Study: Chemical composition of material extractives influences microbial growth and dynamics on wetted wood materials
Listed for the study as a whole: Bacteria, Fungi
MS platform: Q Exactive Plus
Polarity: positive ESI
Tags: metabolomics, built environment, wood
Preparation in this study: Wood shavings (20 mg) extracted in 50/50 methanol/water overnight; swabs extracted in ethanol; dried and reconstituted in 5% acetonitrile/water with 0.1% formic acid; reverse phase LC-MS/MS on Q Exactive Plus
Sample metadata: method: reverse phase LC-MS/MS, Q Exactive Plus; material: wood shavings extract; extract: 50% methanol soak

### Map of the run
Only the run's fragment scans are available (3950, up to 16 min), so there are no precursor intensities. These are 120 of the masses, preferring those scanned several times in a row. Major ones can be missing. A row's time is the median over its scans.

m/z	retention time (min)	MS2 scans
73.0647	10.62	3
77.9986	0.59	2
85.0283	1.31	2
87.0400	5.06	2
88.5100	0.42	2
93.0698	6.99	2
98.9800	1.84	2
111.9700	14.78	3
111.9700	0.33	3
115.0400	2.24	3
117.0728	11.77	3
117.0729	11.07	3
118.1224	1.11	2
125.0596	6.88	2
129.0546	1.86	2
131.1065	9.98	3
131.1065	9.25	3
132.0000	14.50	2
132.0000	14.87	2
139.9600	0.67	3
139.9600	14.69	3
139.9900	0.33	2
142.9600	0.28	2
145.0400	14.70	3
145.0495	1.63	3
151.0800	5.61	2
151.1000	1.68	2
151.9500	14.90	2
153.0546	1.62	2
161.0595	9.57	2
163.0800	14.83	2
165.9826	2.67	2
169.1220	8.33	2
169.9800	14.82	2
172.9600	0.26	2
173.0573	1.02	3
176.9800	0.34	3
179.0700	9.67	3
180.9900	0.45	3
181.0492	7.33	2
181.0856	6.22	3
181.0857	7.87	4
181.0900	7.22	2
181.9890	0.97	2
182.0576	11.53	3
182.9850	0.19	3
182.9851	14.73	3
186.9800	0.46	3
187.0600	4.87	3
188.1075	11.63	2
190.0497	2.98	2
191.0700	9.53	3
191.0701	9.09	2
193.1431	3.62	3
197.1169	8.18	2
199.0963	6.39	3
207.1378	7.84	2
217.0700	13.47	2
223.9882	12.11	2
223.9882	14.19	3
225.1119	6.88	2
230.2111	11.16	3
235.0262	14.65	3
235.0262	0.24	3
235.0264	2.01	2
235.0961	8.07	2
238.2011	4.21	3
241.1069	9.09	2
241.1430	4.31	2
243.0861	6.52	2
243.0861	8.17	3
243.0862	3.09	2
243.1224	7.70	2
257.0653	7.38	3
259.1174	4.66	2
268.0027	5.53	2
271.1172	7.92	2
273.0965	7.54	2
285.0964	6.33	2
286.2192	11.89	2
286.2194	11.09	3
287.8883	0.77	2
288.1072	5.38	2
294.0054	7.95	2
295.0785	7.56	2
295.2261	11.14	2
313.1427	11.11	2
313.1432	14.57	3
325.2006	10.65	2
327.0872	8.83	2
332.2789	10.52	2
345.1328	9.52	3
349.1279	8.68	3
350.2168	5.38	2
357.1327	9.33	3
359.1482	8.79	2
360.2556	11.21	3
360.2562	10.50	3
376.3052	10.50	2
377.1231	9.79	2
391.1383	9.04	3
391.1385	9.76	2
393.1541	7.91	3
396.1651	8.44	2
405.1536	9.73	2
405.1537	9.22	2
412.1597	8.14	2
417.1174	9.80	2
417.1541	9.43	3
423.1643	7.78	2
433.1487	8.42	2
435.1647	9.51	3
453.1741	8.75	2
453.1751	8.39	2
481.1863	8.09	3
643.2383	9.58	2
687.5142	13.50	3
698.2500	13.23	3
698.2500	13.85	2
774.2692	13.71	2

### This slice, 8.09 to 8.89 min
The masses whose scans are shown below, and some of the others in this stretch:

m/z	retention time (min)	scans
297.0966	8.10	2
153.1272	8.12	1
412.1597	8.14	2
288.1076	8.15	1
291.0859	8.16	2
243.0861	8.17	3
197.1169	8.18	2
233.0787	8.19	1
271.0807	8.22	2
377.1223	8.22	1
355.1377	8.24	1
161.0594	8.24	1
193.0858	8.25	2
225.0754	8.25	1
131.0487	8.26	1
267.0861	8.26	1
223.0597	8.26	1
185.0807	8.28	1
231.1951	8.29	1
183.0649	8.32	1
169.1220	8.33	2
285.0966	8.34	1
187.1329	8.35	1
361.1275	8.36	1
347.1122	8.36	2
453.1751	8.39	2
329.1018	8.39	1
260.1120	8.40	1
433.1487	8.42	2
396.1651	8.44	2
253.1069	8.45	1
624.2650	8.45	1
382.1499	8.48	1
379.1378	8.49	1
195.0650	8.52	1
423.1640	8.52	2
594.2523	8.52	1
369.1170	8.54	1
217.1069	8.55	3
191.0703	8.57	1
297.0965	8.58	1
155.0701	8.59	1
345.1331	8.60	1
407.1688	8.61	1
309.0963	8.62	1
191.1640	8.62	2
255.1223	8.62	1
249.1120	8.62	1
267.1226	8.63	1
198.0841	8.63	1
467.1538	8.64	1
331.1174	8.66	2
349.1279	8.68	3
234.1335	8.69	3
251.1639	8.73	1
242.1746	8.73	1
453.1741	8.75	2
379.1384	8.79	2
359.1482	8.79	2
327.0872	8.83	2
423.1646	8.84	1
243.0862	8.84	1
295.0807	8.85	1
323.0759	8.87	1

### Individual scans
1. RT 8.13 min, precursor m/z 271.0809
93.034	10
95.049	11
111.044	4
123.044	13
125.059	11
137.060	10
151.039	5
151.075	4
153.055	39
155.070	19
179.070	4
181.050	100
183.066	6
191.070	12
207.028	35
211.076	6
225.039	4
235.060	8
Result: Ion C12H15O7+, likely [M+H]+ of C12H14O7; structure open.
Peak formulas, by exact mass: 235.060: C12H11O5+ loss of 2 H2O; 225.039: C10H9O6+ loss of C2H6O; 207.028: C10H7O5+; 191.070: C11H11O3+ loss of CH4O4; 183.066: C9H11O4+ loss of C3H4O3; 181.050: C9H9O4+ loss of C3H6O3; 179.070: C10H11O3+ loss of C2H4O4; 155.070: C8H11O3+; 153.055: C8H9O3+; 151.075: C9H11O2+; 151.039: C8H7O3+; 137.060: C8H9O2+; 125.059: C7H9O2+; 123.044: C7H7O2+; 111.044: C6H7O2+; 95.049: C6H7O+; 93.034: C6H5O+

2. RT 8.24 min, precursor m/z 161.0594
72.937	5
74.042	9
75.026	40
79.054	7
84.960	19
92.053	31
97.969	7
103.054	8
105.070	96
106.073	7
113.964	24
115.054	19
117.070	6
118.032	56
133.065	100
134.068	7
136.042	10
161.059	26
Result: The ion is C10H9O2+.
Peak formulas, by exact mass: 161.059: C10H9O2+ (precursor); 133.065: C9H9O+ loss of CO; 117.070: C9H9+ loss of CO2; 115.054: C9H7+ loss of CH2O2; 105.070: C8H9+ loss of C2O2; 103.054: C8H7+ loss of C2H2O2; 79.054: C6H7+ loss of C4H2O2

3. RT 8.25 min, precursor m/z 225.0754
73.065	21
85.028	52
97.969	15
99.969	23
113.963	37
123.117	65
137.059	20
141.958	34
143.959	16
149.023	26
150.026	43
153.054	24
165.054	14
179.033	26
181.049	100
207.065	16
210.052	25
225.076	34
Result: The ion is C11H13O5+.
Structure candidates for C11H12O5 [M+H]+, most likely first: COc1cc2c(c(OC)c1OC)COC2=O: 14%; 2-hydroxy-5,7-dimethoxy-2,3-dihydrochromen-4-one, COc1cc(OC)c2c(c1)OC(O)CC2=O: 4%; 1-(4-hydroxy-3,5-dimethoxy-phenyl)-propane-1,2-dione, COc1cc(C(=O)C(C)=O)cc(OC)c1O: 3%; something else: 79%
Peak formulas, by exact mass: 225.076: C11H13O5+ (precursor); 207.065: C11H11O4+ loss of H2O; 181.049: C9H9O4+ loss of C2H4O; 179.033: C9H7O4+ loss of C2H6O; 165.054: C9H9O3+ loss of C2H4O2; 153.054: C8H9O3+ loss of C3H4O2; 149.023: C8H5O3+ loss of C3H8O2; 137.059: C8H9O2+ loss of C3H4O3; 85.028: C4H5O2+; 73.065: C4H9O+

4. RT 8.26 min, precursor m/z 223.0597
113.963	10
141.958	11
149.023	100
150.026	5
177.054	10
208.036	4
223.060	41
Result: Ion C11H11O5+, likely [M+H]+ of C11H10O5; structure open.
Structure candidates for C11H10O5 [M+H]+, most likely first: ethyl 2-(1,3-benzodioxol-5-yl)-2-oxoacetate, CCOC(=O)C(=O)c1ccc2c(c1)OCO2: 5%; 2-(2-oxopropoxycarbonyl)benzoic acid, CC(=O)COC(=O)c1ccccc1C(=O)O: 4%; 2-(oxiran-2-ylmethoxycarbonyl)benzoic acid, O=C(O)c1ccccc1C(=O)OCC1CO1: 3%; something else: 88%
Peak formulas, by exact mass: 223.060: C11H11O5+ (precursor); 177.054: C10H9O3+ loss of CH2O2; 149.023: C8H5O3+ loss of C3H6O2

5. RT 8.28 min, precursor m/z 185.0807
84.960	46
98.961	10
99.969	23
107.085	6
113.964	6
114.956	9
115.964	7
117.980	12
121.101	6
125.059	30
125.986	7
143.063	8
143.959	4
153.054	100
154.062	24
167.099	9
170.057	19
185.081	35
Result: Ion C9H13O4+, likely [M+H]+ of C9H12O4; structure open.
Peak formulas, by exact mass: 185.081: C9H13O4+ (precursor); 153.054: C8H9O3+ loss of CH4O; 125.059: C7H9O2+ loss of C2H4O2; 107.085: C8H11+ loss of CH2O4

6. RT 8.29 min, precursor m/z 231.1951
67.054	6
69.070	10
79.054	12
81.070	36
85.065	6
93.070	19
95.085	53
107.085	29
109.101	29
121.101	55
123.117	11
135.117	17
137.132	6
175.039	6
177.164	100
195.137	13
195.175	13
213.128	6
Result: Ion C13H27O3+, likely [M+H]+ of C13H26O3; structure open.
Peak formulas, by exact mass: 195.175: C13H23O+ loss of 2 H2O; 177.164: C13H21+ loss of 3 H2O; 137.132: C10H17+; 135.117: C10H15+; 123.117: C9H15+; 121.101: C9H13+; 109.101: C8H13+; 107.085: C8H11+; 95.085: C7H11+; 93.070: C7H9+; 85.065: C5H9O+; 81.070: C6H9+; 79.054: C6H7+; 69.070: C5H9+; 67.054: C5H7+

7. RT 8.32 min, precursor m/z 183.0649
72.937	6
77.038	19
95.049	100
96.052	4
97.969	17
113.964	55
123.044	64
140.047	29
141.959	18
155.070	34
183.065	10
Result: Ion C9H11O4+, likely [M+H]+ of C9H10O4; structure open. Likely class: Phenols.
Structure candidates for C9H10O4 [M+H]+, most likely first: Syringaldehyde, COc1cc(C=O)cc(OC)c1O: 32%; something else: 68%
Peak formulas, by exact mass: 183.065: C9H11O4+ (precursor); 155.070: C8H11O3+ loss of CO; 123.044: C7H7O2+ loss of C2H4O2; 95.049: C6H7O+ loss of C3H4O3; 77.038: C6H5+

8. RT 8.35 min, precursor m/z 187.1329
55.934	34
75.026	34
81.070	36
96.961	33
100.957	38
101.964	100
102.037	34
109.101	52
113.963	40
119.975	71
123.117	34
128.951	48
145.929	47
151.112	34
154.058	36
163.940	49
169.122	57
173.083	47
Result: Ion C10H19O3+, likely [M+H]+ of C10H18O3; structure open. Much of the strong signal is not assigned to this ion.

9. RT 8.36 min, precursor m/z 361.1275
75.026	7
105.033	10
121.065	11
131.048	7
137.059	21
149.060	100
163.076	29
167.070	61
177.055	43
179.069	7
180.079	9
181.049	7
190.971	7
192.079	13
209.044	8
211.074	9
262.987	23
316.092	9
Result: Ion C19H21O7+, likely [M+H]+ of C19H20O7; structure open.
Peak formulas, by exact mass: 211.074: C14H11O2+; 209.044: C10H9O5+; 181.049: C9H9O4+; 179.069: C10H11O3+; 177.055: C10H9O3+; 167.070: C9H11O3+; 163.076: C10H11O2+; 149.060: C9H9O2+; 137.059: C8H9O2+; 131.048: C9H7O+; 121.065: C8H9O+; 105.033: C7H5O+

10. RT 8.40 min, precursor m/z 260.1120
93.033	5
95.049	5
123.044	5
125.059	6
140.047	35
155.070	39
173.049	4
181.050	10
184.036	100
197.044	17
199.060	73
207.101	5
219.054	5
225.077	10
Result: Candidate ion formulas, none certain: C11H18NO6+ 0.58. The first would be C11H17NO6 as [M+H]+. If C11H18NO6+: peaks explained: 225.077 C11H13O5+, 199.060 C9H11O5+, 197.044 C9H9O5+, 181.050 C9H9O4+, 155.070 C8H11O3+, 125.059 C7H9O2+, 123.044 C7H7O2+, 95.049 C6H7O+, 93.033 C6H5O+.

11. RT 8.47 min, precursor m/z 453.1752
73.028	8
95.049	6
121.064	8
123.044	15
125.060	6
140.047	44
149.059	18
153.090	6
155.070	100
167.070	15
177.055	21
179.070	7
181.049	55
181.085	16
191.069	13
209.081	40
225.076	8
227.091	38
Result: The ion is C22H29O10+. Likely class: Organooxygen compounds.
Peak formulas, by exact mass: 227.091: C11H15O5+; 225.076: C11H13O5+; 209.081: C11H13O4+; 191.069: C11H11O3+; 181.085: C10H13O3+; 181.049: C9H9O4+; 179.070: C10H11O3+; 177.055: C10H9O3+; 167.070: C9H11O3+; 155.070: C8H11O3+; 153.090: C9H13O2+; 149.059: C9H9O2+; 125.060: C7H9O2+; 123.044: C7H7O2+; 121.064: C8H9O+; 95.049: C6H7O+; 73.028: C3H5O2+

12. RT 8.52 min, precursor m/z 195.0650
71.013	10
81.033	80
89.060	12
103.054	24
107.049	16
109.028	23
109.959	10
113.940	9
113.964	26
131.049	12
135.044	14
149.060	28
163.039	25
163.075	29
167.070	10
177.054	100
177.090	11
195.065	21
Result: Ion C10H11O4+, likely [M+H]+ of C10H10O4; structure open.
Peak formulas, by exact mass: 195.065: C10H11O4+ (precursor); 177.054: C10H9O3+ loss of H2O; 167.070: C9H11O3+ loss of CO; 163.039: C9H7O3+ loss of CH4O; 149.060: C9H9O2+ loss of CH2O2; 135.044: C8H7O2+ loss of C2H4O2; 131.049: C9H7O+ loss of CH2O2 + H2O; 109.028: C6H5O2+ loss of C4H6O2; 107.049: C7H7O+ loss of C3H4O3; 103.054: C8H7+ loss of C2H4O4; 81.033: C5H5O+; 71.013: C3H3O2+

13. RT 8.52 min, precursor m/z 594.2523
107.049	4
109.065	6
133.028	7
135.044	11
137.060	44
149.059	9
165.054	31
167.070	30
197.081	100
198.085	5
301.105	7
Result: Ion C29H40NO12+, likely [M+NH4]+ of C29H36O12; structure open. Likely class: Dibenzylbutane lignans.
Peak formulas, by exact mass: 301.105: C17H17O5+; 197.081: C10H13O4+; 167.070: C9H11O3+; 165.054: C9H9O3+; 149.059: C9H9O2+; 137.060: C8H9O2+; 135.044: C8H7O2+; 133.028: C8H5O2+; 109.065: C7H9O+; 107.049: C7H7O+

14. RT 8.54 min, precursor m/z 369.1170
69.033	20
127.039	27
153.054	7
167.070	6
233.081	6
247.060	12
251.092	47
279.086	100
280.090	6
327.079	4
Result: Candidate ion formulas, none certain: C17H21O9+ 0.76. The first would be C17H20O9 as [M+H]+. If C17H21O9+: peaks explained: 279.086 C14H15O6+, 251.092 C13H15O5+, 247.060 C13H11O5+, 233.081 C13H13O4+, 167.070 C9H11O3+, 153.054 C8H9O3+, 127.039 C6H7O3+, 69.033 C4H5O+.

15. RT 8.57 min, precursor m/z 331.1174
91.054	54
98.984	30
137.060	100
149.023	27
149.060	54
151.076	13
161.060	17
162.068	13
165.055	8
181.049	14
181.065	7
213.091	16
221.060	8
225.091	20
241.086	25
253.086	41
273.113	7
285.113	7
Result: Ion C18H19O6+, likely [M+H]+ of C18H18O6; structure open.
Peak formulas, by exact mass: 285.113: C17H17O4+ loss of CH2O2; 273.113: C16H17O4+ loss of C2H2O2; 253.086: C16H13O3+ loss of C2H6O3; 241.086: C15H13O3+ loss of C3H6O3; 225.091: C15H13O2+; 221.060: C15H9O2+; 213.091: C14H13O2+; 181.065: C13H9O+; 181.049: C9H9O4+; 165.055: C9H9O3+; 161.060: C10H9O2+; 151.076: C9H11O2+; 149.060: C9H9O2+; 149.023: C8H5O3+; 137.060: C8H9O2+; 91.054: C7H7+

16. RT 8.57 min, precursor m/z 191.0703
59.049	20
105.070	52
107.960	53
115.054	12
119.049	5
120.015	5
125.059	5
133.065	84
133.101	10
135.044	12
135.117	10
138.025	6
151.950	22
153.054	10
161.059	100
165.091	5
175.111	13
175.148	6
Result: The ion is C11H11O3+.
Peak formulas, by exact mass: 161.059: C10H9O2+ loss of CH2O; 153.054: C8H9O3+ loss of C3H2; 135.044: C8H7O2+ loss of C3H4O; 133.065: C9H9O+ loss of C2H2O2; 125.059: C7H9O2+ loss of C4H2O; 119.049: C8H7O+ loss of C3H4O2; 115.054: C9H7+ loss of C2H4O3; 105.070: C8H9+ loss of C3H2O3; 59.049: C3H7O+

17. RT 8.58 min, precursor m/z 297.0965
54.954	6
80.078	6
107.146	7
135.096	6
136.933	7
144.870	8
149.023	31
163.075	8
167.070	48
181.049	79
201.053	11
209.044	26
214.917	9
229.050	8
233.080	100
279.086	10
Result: Ion C14H17O7+, likely [M+H]+ of C14H16O7; structure open.
Peak formulas, by exact mass: 279.086: C14H15O6+ loss of H2O; 233.080: C13H13O4+ loss of CH2O2 + H2O; 229.050: C13H9O4+; 209.044: C10H9O5+ loss of C4H8O2; 201.053: C12H9O3+; 181.049: C9H9O4+; 167.070: C9H11O3+; 163.075: C10H11O2+; 149.023: C8H5O3+

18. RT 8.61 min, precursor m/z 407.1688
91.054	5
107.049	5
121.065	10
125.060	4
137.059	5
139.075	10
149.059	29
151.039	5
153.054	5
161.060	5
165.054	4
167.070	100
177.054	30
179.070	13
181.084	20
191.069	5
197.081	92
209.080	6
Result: Ion C21H27O8+, likely [M+H]+ of C21H26O8; structure open.
Peak formulas, by exact mass: 209.080: C11H13O4+; 197.081: C10H13O4+; 191.069: C11H11O3+; 181.084: C10H13O3+; 179.070: C10H11O3+; 177.054: C10H9O3+; 167.070: C9H11O3+; 165.054: C9H9O3+; 161.060: C10H9O2+; 153.054: C8H9O3+; 151.039: C8H7O3+; 149.059: C9H9O2+; 139.075: C8H11O2+; 137.059: C8H9O2+; 125.060: C7H9O2+; 121.065: C8H9O+; 107.049: C7H7O+; 91.054: C7H7+

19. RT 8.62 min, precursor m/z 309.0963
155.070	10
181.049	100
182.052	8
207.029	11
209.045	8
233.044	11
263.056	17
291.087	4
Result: Best ion formula, uncertain: C15H17O7+.
Peak formulas, by exact mass: 291.087: C15H15O6+ loss of H2O; 263.056: C13H11O6+ loss of C2H6O; 233.044: C12H9O5+ loss of C3H8O2; 209.045: C10H9O5+; 207.029: C10H7O5+; 181.049: C9H9O4+; 155.070: C8H11O3+

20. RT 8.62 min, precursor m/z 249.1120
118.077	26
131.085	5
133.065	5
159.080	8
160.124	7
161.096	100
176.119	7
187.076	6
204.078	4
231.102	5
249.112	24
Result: The ion is C14H17O4+.
Peak formulas, by exact mass: 249.112: C14H17O4+ (precursor); 231.102: C14H15O3+ loss of H2O; 187.076: C12H11O2+ loss of C2H6O2; 161.096: C11H13O+ loss of C3H4O3; 159.080: C11H11O+ loss of C3H6O3; 133.065: C9H9O+; 131.085: C10H11+

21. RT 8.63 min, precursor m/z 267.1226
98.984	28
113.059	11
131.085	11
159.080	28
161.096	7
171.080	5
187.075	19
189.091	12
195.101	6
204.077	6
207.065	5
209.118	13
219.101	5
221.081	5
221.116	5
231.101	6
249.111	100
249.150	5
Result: Ion C14H19O5+, likely [M+H]+ of C14H18O5; structure open.
Peak formulas, by exact mass: 249.111: C14H17O4+ loss of H2O; 231.101: C14H15O3+ loss of 2 H2O; 221.116: C13H17O3+ loss of CH2O2; 221.081: C12H13O4+ loss of C2H6O; 219.101: C13H15O3+ loss of CH4O2; 209.118: C12H17O3+ loss of C2H2O2; 207.065: C11H11O4+ loss of C3H8O; 195.101: C11H15O3+ loss of C3H4O2; 189.091: C12H13O2+ loss of C2H6O3; 187.075: C12H11O2+; 171.080: C12H11O+; 161.096: C11H13O+; 159.080: C11H11O+; 131.085: C10H11+; 113.059: C6H9O2+

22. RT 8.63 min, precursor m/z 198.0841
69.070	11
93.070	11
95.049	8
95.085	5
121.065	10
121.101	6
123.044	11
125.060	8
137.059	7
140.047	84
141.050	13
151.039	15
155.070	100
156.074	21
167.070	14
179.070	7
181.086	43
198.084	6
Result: Ion C10H13O4+, likely [M+H]+ of C10H12O4; structure open. The selected precursor is its M+1 isotope peak.

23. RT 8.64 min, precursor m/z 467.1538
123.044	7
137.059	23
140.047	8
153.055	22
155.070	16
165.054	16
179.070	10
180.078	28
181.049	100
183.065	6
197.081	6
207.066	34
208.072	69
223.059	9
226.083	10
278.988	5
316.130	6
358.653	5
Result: Best ion formula, uncertain: C22H27O11+. A better scan would help confirm this.
Peak formulas, by exact mass: 223.059: C11H11O5+; 207.066: C11H11O4+; 197.081: C10H13O4+; 183.065: C9H11O4+; 181.049: C9H9O4+; 179.070: C10H11O3+; 165.054: C9H9O3+; 155.070: C8H11O3+; 153.055: C8H9O3+; 137.059: C8H9O2+; 123.044: C7H7O2+

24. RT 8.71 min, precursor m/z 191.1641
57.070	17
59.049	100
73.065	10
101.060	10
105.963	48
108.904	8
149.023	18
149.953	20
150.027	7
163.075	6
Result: Ion C10H23O3+, likely [M+H]+ of C10H22O3; structure open. Likely class: Organooxygen compounds.
Structure candidates for C10H22O3 [M+H]+, most likely first: 1-(1-butoxypropan-2-yloxy)propan-2-ol, CCCCOCC(C)OCC(C)O: 20%; 2-(2-butoxypropoxy)propan-1-ol, CCCCOC(C)COC(C)CO: 4%; something else: 76%
Peak formulas, by exact mass: 101.060: C5H9O2+; 73.065: C4H9O+; 59.049: C3H7O+; 57.070: C4H9+

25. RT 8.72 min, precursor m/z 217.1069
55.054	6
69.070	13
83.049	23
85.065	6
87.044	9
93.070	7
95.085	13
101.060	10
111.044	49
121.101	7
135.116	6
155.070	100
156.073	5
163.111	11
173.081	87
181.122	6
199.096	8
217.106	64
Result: The ion is C10H17O5+.
Peak formulas, by exact mass: 217.106: C10H17O5+ (precursor); 199.096: C10H15O4+ loss of H2O; 173.081: C8H13O4+ loss of C2H4O; 155.070: C8H11O3+ loss of C2H6O2; 121.101: C9H13+ loss of CH4O5; 111.044: C6H7O2+; 101.060: C5H9O2+; 95.085: C7H11+; 93.070: C7H9+; 87.044: C4H7O2+; 85.065: C5H9O+; 83.049: C5H7O+; 69.070: C5H9+; 55.054: C4H7+

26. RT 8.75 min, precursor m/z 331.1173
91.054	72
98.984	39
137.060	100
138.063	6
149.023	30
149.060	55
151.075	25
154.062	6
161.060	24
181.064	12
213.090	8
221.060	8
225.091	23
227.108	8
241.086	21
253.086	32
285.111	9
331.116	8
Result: Ion C18H19O6+, likely [M+H]+ of C18H18O6; structure open.
Peak formulas, by exact mass: 331.116: C18H19O6+ (precursor); 285.111: C17H17O4+ loss of CH2O2; 253.086: C16H13O3+ loss of C2H6O3; 241.086: C15H13O3+ loss of C3H6O3; 227.108: C15H15O2+; 225.091: C15H13O2+; 221.060: C15H9O2+; 213.090: C14H13O2+; 181.064: C13H9O+; 161.060: C10H9O2+; 151.075: C9H11O2+; 149.060: C9H9O2+; 149.023: C8H5O3+; 137.060: C8H9O2+; 91.054: C7H7+

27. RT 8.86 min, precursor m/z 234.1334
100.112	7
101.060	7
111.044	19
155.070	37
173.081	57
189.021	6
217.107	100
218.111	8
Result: The ion is C10H20NO5+.
Peak formulas, by exact mass: 217.107: C10H17O5+ loss of NH3; 173.081: C8H13O4+ loss of C2H7NO; 155.070: C8H11O3+; 111.044: C6H7O2+; 101.060: C5H9O2+

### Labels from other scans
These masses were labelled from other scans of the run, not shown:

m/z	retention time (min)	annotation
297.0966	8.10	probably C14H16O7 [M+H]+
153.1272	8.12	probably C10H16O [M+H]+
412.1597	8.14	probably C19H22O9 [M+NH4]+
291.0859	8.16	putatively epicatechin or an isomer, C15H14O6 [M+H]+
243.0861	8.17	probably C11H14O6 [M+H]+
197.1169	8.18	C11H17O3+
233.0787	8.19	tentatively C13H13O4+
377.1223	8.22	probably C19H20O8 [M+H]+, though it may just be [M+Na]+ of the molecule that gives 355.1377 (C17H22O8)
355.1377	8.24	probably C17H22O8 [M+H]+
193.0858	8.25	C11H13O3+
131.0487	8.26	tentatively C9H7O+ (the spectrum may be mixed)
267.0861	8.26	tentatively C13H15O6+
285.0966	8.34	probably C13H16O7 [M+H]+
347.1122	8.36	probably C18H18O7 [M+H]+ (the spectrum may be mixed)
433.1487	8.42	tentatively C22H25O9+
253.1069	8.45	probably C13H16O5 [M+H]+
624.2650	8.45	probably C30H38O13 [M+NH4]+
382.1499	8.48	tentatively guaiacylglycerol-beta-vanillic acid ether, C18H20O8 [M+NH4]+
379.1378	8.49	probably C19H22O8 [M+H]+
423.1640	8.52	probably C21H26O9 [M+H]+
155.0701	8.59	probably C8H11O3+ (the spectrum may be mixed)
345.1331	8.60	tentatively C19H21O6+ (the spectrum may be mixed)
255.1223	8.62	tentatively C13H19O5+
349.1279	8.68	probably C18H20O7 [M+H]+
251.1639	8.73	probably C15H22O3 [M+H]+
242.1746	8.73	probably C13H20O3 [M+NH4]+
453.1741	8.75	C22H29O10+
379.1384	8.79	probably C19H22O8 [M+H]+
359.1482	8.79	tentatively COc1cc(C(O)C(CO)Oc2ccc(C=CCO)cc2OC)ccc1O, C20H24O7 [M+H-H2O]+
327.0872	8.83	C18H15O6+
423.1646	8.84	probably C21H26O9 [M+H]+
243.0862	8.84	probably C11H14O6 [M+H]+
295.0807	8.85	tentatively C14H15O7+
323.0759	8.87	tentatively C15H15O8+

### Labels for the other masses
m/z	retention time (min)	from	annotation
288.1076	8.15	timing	probably [M+NH4]+ of the molecule that gives 271.0807 (C12H14O7)
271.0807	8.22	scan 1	probably C12H14O7 [M+H]+
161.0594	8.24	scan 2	C10H9O2+
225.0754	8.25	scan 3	C11H13O5+
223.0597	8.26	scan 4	probably C11H10O5 [M+H]+
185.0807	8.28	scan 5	probably C9H12O4 [M+H]+
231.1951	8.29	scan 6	probably C13H26O3 [M+H]+
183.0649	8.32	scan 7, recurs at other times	probably C9H10O4 [M+H]+ (perhaps background, or a peak's tail)
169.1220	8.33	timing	probably [M+H-H2O]+ of the molecule that gives 187.1329 (C10H18O3)
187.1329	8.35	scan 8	probably C10H18O3 [M+H]+ (the spectrum may be mixed)
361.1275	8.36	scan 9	probably C19H20O7 [M+H]+
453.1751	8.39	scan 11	C22H29O10+
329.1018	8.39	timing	probably [M+H-2H2O]+ of the molecule that gives 382.1499 (tentatively guaiacylglycerol-beta-vanillic acid ether)
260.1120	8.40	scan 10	unlabelled
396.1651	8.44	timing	probably [M+NH4]+ of the molecule that gives 379.1378 (C19H22O8)
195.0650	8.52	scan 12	probably C10H10O4 [M+H]+
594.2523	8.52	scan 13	probably C29H36O12 [M+NH4]+
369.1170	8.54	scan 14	unlabelled
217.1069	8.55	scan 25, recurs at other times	C10H17O5+ (perhaps background, or a peak's tail)
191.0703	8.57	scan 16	C11H11O3+
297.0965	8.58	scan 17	probably C14H16O7 [M+H]+
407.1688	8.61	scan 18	probably C21H26O8 [M+H]+
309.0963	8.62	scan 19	tentatively C15H17O7+
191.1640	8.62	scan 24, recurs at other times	probably C10H22O3 [M+H]+ (perhaps background, or a peak's tail)
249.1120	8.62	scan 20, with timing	probably [M+H-H2O]+ of the molecule that gives 267.1226 (C14H18O5)
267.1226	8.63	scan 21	probably C14H18O5 [M+H]+
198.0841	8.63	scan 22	perhaps an isotope peak of C10H13O4+
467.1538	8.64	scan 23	tentatively C22H27O11+
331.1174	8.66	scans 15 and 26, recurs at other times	probably C18H18O6 [M+H]+ (perhaps background, or a peak's tail)
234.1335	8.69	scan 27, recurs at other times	C10H20NO5+ (perhaps background, or a peak's tail)

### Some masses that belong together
- At 8.22 min, 2 masses probably come from one molecule, C12H14O7: 271.0807 [M+H]+ and 288.1076 [M+NH4]+.
- At 8.35 min, 2 masses probably come from one molecule, C10H18O3: 187.1329 [M+H]+ and 169.1220 [M+H-H2O]+.
- At 8.48 min, 2 masses probably come from one molecule, tentatively guaiacylglycerol-beta-vanillic acid ether (C18H20O8): 382.1499 [M+NH4]+ and 329.1018 [M+H-2H2O]+.
- At 8.49 min, 2 masses probably come from one molecule, C19H22O8: 379.1378 [M+H]+ and 396.1651 [M+NH4]+.
- At 8.63 min, 2 masses probably come from one molecule, C14H18O5: 267.1226 [M+H]+ and 249.1120 [M+H-H2O]+.